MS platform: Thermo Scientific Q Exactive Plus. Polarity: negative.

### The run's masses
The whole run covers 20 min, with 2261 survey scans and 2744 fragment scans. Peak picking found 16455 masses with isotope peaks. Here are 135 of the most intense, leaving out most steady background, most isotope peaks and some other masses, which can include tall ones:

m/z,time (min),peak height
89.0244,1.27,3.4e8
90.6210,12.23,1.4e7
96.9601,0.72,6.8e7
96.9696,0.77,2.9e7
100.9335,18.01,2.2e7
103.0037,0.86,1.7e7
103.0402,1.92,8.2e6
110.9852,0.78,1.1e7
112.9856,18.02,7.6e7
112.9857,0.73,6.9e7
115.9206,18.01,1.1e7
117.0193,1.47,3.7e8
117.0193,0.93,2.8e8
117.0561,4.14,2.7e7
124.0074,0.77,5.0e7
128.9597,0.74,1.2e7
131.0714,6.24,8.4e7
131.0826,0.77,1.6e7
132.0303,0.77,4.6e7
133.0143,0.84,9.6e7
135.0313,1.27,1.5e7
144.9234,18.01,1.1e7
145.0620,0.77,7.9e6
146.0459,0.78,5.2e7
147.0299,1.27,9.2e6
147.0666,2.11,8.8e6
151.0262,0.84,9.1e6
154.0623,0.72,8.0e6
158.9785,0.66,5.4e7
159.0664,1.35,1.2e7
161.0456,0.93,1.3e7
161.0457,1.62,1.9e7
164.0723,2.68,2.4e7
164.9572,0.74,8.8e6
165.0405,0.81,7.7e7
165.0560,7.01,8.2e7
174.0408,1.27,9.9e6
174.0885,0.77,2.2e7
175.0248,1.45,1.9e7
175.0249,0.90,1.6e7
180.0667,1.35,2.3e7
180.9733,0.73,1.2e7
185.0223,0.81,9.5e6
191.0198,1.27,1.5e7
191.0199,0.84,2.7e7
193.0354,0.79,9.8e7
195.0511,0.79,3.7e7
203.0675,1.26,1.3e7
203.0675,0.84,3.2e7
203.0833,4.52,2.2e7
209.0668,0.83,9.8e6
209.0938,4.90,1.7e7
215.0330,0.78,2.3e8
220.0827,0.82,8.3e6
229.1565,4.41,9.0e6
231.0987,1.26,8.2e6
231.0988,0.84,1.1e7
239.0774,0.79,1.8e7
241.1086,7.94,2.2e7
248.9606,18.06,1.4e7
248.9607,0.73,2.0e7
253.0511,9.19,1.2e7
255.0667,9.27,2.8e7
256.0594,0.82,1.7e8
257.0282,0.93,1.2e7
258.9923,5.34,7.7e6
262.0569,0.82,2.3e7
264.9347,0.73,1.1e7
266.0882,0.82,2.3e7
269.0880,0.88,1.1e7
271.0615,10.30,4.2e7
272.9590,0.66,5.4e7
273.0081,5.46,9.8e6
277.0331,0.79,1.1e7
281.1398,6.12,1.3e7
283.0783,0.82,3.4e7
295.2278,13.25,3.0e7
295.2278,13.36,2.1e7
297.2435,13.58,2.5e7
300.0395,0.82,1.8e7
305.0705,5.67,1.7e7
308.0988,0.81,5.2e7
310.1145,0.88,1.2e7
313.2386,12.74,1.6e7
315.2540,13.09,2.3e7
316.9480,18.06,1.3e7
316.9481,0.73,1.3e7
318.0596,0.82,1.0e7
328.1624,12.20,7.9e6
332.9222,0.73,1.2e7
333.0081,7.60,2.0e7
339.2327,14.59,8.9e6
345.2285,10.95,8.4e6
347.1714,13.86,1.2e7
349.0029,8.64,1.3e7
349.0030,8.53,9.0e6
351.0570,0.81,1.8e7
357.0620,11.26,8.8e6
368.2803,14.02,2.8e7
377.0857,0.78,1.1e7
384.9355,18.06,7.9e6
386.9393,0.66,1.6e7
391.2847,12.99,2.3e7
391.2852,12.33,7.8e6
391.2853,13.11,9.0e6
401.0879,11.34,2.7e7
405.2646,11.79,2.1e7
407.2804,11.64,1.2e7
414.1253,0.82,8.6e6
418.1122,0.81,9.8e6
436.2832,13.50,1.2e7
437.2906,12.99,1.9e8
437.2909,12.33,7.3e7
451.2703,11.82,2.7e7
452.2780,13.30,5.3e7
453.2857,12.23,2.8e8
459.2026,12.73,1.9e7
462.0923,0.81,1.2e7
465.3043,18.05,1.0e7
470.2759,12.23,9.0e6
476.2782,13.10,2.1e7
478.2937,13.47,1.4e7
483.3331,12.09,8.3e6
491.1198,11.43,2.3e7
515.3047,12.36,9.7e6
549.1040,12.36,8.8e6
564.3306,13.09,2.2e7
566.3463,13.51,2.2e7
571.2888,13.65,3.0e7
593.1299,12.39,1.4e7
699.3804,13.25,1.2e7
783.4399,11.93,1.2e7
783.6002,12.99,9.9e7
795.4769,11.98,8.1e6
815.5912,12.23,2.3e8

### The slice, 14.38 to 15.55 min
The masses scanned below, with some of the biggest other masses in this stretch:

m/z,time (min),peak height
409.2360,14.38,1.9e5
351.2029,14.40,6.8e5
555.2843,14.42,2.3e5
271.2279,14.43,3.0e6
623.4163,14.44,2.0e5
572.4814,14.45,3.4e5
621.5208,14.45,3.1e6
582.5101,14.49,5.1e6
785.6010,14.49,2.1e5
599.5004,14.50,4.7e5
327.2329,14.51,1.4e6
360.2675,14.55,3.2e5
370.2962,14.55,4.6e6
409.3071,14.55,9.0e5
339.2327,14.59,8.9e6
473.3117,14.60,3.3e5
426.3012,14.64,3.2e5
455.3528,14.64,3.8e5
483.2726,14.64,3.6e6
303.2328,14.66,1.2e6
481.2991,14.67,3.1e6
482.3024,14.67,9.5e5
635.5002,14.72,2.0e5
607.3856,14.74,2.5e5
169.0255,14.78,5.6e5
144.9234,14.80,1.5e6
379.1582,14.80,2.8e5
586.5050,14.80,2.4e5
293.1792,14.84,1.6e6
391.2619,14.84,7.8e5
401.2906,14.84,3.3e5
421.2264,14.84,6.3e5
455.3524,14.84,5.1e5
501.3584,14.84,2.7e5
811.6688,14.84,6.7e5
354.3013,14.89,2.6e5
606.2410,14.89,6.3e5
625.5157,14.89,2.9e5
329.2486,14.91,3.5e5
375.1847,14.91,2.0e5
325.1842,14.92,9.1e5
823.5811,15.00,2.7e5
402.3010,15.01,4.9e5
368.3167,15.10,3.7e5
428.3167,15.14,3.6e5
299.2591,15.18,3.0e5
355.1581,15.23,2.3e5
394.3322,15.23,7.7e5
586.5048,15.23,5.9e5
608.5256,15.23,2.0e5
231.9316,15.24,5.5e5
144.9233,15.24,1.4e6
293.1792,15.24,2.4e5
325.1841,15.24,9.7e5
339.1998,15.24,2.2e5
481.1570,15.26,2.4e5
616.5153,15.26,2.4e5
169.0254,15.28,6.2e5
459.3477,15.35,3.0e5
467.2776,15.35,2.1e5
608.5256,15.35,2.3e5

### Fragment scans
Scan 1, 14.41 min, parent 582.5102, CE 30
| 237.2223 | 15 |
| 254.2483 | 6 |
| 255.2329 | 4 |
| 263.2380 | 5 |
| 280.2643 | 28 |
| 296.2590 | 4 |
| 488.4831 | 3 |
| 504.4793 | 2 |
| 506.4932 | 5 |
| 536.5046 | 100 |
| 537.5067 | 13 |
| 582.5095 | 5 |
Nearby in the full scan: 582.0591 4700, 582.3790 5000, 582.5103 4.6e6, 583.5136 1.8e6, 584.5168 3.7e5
[M+HCOO]- of C34H67NO3. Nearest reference: Cer 34:1;O2; the fit is partial. Compound class: ceramide.
Peak formulas, by exact mass:
- m/z 237.2223 C16H29O-
- m/z 280.2643 C18H34NO-
- m/z 488.4831 C33H62NO-
- m/z 536.5046 C34H66NO3-
- m/z 582.5095 precursor

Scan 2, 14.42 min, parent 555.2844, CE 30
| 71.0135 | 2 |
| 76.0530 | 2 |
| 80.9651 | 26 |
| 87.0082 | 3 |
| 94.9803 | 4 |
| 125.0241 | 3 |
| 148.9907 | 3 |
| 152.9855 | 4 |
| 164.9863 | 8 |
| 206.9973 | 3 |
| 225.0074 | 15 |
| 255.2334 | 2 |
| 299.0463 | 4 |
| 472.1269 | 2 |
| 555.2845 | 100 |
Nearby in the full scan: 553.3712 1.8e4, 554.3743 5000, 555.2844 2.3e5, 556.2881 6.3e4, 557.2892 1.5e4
A weak lead: SQMG 16:0, C25H48O11S, [M-H]-.
Peak formulas, by exact mass:
- m/z 71.0135 C3H3O2-
- m/z 80.9651 HO3S-
- m/z 87.0082 C3H3O3-
- m/z 94.9803 CH3O3S-
- m/z 125.0241 C6H5O3-
- m/z 148.9907 C4H5O4S-
- m/z 152.9855 C3H5O5S-
- m/z 164.9863 C4H5O5S-
- m/z 206.9973 C6H7O6S-
- m/z 225.0074 C6H9O7S-
- m/z 255.2334 C16H31O2-
- m/z 555.2845 precursor

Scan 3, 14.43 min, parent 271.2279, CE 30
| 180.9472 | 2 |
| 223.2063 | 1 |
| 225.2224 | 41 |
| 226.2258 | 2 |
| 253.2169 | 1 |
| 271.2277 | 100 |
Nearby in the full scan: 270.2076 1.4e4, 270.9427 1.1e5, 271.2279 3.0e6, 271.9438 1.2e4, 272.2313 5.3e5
Composition C16H31O3-; not identified further. Likely class: Fatty Acyls.
Peak formulas, by exact mass:
- m/z 225.2224 C15H29O-
- m/z 271.2277 precursor

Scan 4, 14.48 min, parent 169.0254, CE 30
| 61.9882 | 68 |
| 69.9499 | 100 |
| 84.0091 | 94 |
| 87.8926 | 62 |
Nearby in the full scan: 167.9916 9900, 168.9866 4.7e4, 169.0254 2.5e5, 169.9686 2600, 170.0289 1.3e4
Ion formula probably C6H5N2O4-.
Peak formulas, by exact mass:
- m/z 84.0091 C3H2NO2-

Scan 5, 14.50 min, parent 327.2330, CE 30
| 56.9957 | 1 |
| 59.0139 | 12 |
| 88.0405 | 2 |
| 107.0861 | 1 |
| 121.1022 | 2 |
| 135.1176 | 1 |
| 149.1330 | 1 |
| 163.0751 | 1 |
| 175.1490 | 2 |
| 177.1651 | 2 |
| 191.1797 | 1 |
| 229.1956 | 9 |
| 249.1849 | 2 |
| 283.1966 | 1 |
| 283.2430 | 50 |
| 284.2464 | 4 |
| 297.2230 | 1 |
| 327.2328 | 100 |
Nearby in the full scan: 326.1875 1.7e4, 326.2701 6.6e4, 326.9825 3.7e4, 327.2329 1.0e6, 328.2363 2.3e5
Lipid FA 22:6 (C22H32O2, [M-H]-); chains and positions are not fixed.
Peak formulas, by exact mass:
- m/z 59.0139 C2H3O2-
- m/z 177.1651 C13H21-
- m/z 229.1956 C17H25-
- m/z 283.2430 C21H31-
- m/z 327.2328 precursor

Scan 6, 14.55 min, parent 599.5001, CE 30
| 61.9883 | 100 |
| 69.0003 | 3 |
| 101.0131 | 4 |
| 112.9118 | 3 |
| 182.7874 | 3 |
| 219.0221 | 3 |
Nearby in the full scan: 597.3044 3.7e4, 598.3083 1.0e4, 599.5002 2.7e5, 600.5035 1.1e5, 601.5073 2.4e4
Elutes with scan 1, and together they fit one molecule, C34H67NO3, as [M+HCOO]- there and [M+NO3]- here. Going by this scan only: Formula candidates: C34H67N2O6- 0.12.

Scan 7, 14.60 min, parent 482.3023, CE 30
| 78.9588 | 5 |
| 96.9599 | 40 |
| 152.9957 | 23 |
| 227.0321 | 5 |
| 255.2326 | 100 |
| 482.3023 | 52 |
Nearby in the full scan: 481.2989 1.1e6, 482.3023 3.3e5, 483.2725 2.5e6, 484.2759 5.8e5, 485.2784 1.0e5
Likely formula C27H46O5S ([M-H]-, ion C27H45O5S-). Likely class: Steroids and steroid derivatives. What was isolated is the M+1 isotope of that ion.

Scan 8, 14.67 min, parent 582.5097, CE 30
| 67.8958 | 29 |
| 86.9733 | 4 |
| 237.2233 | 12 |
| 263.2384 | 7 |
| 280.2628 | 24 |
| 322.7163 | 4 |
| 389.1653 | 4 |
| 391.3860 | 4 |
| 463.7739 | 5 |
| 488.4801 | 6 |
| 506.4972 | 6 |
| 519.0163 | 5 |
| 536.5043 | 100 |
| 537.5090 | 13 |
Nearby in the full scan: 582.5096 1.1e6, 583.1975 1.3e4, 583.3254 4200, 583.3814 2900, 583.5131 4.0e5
Composition C35H68NO5-; not identified further. A better scan would help confirm this.
Peak formulas, by exact mass:
- m/z 237.2233 C16H29O-
- m/z 263.2384 C18H31O-
- m/z 506.4972 C33H64NO2-
- m/z 536.5043 C34H66NO3-

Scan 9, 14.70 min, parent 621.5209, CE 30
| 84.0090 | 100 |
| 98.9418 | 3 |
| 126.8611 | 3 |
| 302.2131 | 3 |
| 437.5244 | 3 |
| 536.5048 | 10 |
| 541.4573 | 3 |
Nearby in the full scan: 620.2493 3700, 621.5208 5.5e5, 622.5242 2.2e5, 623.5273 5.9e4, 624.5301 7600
Formula candidates: C37H69N2O5- 0.67. If C37H69N2O5-: assigned product ions: 536.5048 C34H66NO3-, 84.0090 C3H2NO2-.

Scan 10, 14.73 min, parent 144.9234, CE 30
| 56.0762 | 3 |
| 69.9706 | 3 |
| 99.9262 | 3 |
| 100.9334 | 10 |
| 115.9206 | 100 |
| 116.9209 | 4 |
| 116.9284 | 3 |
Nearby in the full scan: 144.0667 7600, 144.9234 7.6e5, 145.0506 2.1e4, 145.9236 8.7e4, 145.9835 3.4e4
Reads as inorganic or metal-containing ion.

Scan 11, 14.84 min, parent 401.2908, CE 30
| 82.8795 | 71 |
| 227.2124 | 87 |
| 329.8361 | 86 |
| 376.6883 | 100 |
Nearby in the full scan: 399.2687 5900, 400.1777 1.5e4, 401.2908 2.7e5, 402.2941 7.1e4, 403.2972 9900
Ion formula probably C22H41O6-. Much of the strong signal is not assigned to this ion.

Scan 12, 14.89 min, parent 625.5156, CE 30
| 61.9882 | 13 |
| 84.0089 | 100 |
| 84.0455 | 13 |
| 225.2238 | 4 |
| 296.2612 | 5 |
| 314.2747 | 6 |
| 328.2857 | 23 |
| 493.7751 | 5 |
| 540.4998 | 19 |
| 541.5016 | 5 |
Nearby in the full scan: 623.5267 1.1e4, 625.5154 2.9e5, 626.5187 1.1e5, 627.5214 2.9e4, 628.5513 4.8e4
Unknown.

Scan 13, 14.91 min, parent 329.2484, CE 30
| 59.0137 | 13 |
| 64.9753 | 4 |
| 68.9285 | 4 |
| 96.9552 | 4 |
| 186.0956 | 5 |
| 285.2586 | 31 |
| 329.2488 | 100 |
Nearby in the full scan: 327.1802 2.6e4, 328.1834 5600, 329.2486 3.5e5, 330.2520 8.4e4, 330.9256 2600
A weak lead: FA 22:5, C22H34O2, [M-H]-.
Peak formulas, by exact mass:
- m/z 59.0137 C2H3O2-
- m/z 285.2586 C21H33-
- m/z 329.2488 precursor

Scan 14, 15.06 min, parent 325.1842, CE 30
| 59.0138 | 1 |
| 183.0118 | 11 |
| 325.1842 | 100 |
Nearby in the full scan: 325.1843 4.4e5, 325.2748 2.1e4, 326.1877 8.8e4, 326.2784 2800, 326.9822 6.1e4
[M-H]- of C18H30O3S; a weak lead is Dodecylbenzenesulfonic acid, CCCCCCCCCCCCc1ccc(S(=O)(=O)O)cc1 or something close to it. Likely class: Benzene and substituted derivatives. A better scan would help confirm this.
Ranked candidates for C18H30O3S [M-H]-:
- Dodecylbenzenesulfonic acid, CCCCCCCCCCCCc1ccc(S(=O)(=O)O)cc1 (46%)
- 4-dodecan-3-ylbenzenesulfonic acid, CCCCCCCCCC(CC)c1ccc(S(=O)(=O)O)cc1 (8%)
- none of these (46%)
Peak formulas, by exact mass:
- m/z 59.0138 C2H3O2-
- m/z 183.0118 C8H7O3S-
- m/z 325.1842 precursor

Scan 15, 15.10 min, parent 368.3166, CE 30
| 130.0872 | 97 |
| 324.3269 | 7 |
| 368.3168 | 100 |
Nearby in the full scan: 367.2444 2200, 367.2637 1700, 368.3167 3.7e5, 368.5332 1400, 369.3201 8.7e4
Likely formula C22H43NO3 ([M-H]-, ion C22H42NO3-). Likely class: Carboxylic acids and derivatives.
Peak formulas, by exact mass:
- m/z 130.0872 C6H12NO2-
- m/z 324.3269 C21H42NO-
- m/z 368.3168 precursor

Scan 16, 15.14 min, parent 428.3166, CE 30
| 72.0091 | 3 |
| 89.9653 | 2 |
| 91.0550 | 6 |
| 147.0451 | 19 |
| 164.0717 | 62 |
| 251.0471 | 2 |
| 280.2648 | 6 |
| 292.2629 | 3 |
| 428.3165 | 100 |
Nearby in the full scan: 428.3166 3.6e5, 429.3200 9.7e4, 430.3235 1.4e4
A weak lead: FA 18:1 amide of phenylalanine, C27H43NO3, [M-H]-.
Peak formulas, by exact mass:
- m/z 72.0091 C2H2NO2-
- m/z 91.0550 C7H7-
- m/z 147.0451 C9H7O2-
- m/z 164.0717 C9H10NO2-
- m/z 280.2648 C18H34NO-
- m/z 428.3165 precursor

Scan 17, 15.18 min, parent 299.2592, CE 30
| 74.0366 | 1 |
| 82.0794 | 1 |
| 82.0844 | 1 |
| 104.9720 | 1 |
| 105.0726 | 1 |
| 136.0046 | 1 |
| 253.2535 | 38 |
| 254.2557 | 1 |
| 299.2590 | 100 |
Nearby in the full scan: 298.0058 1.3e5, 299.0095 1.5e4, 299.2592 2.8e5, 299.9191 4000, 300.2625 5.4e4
Composition C18H35O3-; not identified further. Likely class: Fatty Acyls.
Peak formulas, by exact mass:
- m/z 253.2535 C17H33O-
- m/z 299.2590 precursor

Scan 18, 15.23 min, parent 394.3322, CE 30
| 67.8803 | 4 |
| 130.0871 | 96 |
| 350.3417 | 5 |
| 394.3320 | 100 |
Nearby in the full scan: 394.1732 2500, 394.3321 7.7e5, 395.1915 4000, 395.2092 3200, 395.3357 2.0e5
Likely formula C24H45NO3 ([M-H]-, ion C24H44NO3-). Likely class: Carboxylic acids and derivatives.
Peak formulas, by exact mass:
- m/z 130.0871 C6H12NO2-
- m/z 350.3417 C23H44NO-
- m/z 394.3320 precursor

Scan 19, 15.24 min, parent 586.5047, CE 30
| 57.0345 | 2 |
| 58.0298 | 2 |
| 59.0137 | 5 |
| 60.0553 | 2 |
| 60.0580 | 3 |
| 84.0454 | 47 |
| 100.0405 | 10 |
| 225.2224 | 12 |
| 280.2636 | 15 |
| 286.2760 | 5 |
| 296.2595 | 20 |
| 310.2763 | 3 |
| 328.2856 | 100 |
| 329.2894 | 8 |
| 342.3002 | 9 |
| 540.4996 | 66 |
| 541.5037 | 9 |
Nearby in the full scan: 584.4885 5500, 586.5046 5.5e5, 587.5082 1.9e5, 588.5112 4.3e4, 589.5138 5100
Composition C34H68NO6-; not identified further.
Peak formulas, by exact mass:
- m/z 59.0137 C2H3O2-
- m/z 84.0454 C4H6NO-
- m/z 100.0405 C4H6NO2-
- m/z 225.2224 C15H29O-
- m/z 280.2636 C18H34NO-
- m/z 286.2760 C17H36NO2-
- m/z 296.2595 C18H34NO2-
- m/z 328.2856 C19H38NO3-
- m/z 342.3002 C20H40NO3-
- m/z 540.4996 C33H66NO4-

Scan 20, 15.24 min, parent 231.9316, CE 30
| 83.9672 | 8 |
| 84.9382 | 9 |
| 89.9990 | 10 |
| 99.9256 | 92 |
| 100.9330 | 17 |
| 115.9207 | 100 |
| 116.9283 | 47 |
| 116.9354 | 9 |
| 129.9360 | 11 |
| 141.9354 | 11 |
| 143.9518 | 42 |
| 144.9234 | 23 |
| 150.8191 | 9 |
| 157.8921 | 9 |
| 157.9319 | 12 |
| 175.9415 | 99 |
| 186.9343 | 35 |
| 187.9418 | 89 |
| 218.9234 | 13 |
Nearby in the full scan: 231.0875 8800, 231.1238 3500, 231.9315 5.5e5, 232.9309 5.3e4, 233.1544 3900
Reads as inorganic or metal-containing ion.

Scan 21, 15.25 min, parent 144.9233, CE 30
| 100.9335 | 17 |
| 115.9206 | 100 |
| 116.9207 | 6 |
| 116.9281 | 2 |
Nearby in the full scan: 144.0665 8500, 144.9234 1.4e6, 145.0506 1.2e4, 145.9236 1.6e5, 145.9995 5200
Reads as inorganic or metal-containing ion.

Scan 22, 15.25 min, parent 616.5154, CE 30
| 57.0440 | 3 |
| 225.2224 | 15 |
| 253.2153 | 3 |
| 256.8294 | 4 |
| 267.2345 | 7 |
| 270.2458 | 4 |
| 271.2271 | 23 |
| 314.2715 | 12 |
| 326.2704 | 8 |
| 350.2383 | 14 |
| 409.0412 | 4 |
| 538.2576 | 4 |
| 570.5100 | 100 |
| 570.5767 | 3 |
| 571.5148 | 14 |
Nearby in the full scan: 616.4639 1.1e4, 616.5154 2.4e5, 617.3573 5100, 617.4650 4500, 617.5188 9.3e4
Composition C35H70NO7-; not identified further. Likely class: Sphingolipids.
Peak formulas, by exact mass:
- m/z 225.2224 C15H29O-
- m/z 267.2345 C17H31O2-
- m/z 271.2271 C16H31O3-
- m/z 314.2715 C18H36NO3-
- m/z 326.2704 C19H36NO3-
- m/z 570.5100 C34H68NO5-

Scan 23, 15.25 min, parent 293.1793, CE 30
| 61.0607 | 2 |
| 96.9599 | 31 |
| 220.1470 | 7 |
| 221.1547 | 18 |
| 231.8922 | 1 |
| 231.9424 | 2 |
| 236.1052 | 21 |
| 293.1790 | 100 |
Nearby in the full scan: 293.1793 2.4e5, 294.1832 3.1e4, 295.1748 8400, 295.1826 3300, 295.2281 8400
Likely Myristyl sulfate, CCCCCCCCCCCCCCOS(=O)(=O)O or a close isomer (C14H30O4S, [M-H]-). Likely class: Organic sulfuric acids and derivatives.
Peak formulas, by exact mass:
- m/z 96.9599 HO4S-
- m/z 221.1547 C14H21O2-
- m/z 293.1790 precursor

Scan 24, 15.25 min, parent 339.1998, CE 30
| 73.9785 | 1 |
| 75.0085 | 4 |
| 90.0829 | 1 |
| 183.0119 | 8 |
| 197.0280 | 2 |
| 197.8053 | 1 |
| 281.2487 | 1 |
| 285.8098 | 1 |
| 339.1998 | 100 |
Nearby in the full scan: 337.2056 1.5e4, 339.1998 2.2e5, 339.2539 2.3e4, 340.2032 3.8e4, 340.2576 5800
Likely formula C19H32O3S ([M-H]-, ion C19H31O3S-). A better scan would help confirm this.
Ranked candidates for C19H32O3S [M-H]-:
- 4-tridecan-6-ylbenzenesulfonic acid, CCCCCCCC(CCCCC)c1ccc(S(=O)(=O)O)cc1 (9%)
- 4-tridecylbenzenesulfonic acid, CCCCCCCCCCCCCc1ccc(S(=O)(=O)O)cc1 (3%)
- none of these (88%)
Peak formulas, by exact mass:
- m/z 75.0085 C2H3O3-
- m/z 183.0119 C8H7O3S-
- m/z 197.0280 C9H9O3S-
- m/z 339.1998 precursor

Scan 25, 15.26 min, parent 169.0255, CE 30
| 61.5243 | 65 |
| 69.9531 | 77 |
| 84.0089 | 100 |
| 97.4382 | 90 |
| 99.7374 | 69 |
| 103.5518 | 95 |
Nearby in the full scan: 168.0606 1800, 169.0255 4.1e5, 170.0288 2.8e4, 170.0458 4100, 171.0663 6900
Composition C6H5N2O4-; not identified further. Much of the strong signal is not assigned to this ion.

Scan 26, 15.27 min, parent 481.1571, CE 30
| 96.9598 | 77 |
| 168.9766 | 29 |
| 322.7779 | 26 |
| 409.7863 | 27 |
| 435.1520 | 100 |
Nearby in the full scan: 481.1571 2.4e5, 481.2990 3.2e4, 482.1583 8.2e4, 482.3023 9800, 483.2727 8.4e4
Ion formula probably C19H29O14-.

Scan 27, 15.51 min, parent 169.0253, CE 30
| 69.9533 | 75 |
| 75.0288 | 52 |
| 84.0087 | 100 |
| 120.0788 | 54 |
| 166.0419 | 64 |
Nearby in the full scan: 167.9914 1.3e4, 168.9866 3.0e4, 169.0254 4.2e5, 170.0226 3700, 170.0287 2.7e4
Composition C6H5N2O4-; not identified further. Much of the strong signal is not assigned to this ion.

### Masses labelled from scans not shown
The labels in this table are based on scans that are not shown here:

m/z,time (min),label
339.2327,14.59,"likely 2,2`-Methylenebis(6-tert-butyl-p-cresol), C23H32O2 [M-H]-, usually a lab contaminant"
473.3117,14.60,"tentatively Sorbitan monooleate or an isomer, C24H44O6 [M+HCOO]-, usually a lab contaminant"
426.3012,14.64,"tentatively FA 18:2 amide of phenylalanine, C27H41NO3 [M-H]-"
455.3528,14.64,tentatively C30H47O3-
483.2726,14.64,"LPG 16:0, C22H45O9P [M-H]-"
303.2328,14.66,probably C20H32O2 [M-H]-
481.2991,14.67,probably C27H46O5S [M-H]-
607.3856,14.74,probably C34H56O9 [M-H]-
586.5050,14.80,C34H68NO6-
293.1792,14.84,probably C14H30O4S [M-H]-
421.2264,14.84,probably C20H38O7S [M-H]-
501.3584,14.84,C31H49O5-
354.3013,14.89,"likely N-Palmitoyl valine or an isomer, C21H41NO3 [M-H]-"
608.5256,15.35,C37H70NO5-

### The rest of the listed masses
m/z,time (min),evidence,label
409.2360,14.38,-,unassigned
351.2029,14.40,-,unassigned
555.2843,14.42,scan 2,"tentatively SQMG 16:0, C25H48O11S [M-H]-"
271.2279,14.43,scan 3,C16H31O3-
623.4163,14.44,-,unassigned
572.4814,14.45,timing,probably [M+Cl]- of the molecule that gives 582.5101 (tentatively Cer 34:1;O2 or an isomer)
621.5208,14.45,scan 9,unassigned
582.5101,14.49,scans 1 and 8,"tentatively Cer 34:1;O2 or an isomer, C34H67NO3 [M+HCOO]-"
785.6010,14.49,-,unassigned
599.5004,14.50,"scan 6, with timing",probably [M+NO3]- of the molecule that gives 582.5101 (tentatively Cer 34:1;O2 or an isomer)
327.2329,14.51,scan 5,"FA 22:6, C22H32O2 [M-H]-"
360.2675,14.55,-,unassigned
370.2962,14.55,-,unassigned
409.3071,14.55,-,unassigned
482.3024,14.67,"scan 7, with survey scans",probably an isotope peak of 481.2991
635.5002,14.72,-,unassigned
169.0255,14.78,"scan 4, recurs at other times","tentatively C6H5N2O4- (perhaps background, or a peak's tail)"
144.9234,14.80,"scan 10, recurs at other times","probably an inorganic or metal-containing ion (perhaps background, or a peak's tail)"
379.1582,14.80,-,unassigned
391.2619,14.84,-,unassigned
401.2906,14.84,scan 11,tentatively C22H41O6- (the spectrum may be mixed)
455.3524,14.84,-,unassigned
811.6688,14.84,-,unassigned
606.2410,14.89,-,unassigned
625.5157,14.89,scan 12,unassigned
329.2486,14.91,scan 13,"tentatively FA 22:5, C22H34O2 [M-H]-"
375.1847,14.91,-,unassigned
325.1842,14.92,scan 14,"tentatively Dodecylbenzenesulfonic acid or an isomer, C18H30O3S [M-H]-, usually a lab contaminant"
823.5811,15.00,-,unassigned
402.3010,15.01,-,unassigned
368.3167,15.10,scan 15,probably C22H43NO3 [M-H]-
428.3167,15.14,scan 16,"tentatively FA 18:1 amide of phenylalanine, C27H43NO3 [M-H]-"
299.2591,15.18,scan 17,C18H35O3-
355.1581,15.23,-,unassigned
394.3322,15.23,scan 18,probably C24H45NO3 [M-H]-
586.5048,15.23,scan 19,C34H68NO6-
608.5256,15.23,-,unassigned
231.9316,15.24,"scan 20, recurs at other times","probably an inorganic or metal-containing ion (perhaps background, or a peak's tail)"
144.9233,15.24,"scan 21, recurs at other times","probably an inorganic or metal-containing ion (perhaps background, or a peak's tail)"
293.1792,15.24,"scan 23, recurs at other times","likely Myristyl sulfate or an isomer, C14H30O4S [M-H]-, usually a lab contaminant (perhaps background, or a peak's tail)"
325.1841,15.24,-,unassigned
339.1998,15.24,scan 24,probably C19H32O3S [M-H]-
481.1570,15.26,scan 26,tentatively C19H29O14-
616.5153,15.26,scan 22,C35H70NO7-
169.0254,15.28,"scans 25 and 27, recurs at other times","probably C6H5N2O4- (the spectrum may be mixed) (perhaps background, or a peak's tail)"
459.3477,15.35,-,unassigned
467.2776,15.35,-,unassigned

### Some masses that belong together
- At 14.49 min, 3 masses probably come from one molecule, tentatively Cer 34:1;O2 or an isomer (C34H67NO3): 582.5101 [M+HCOO]-, 572.4814 [M+Cl]- and 599.5004 [M+NO3]-.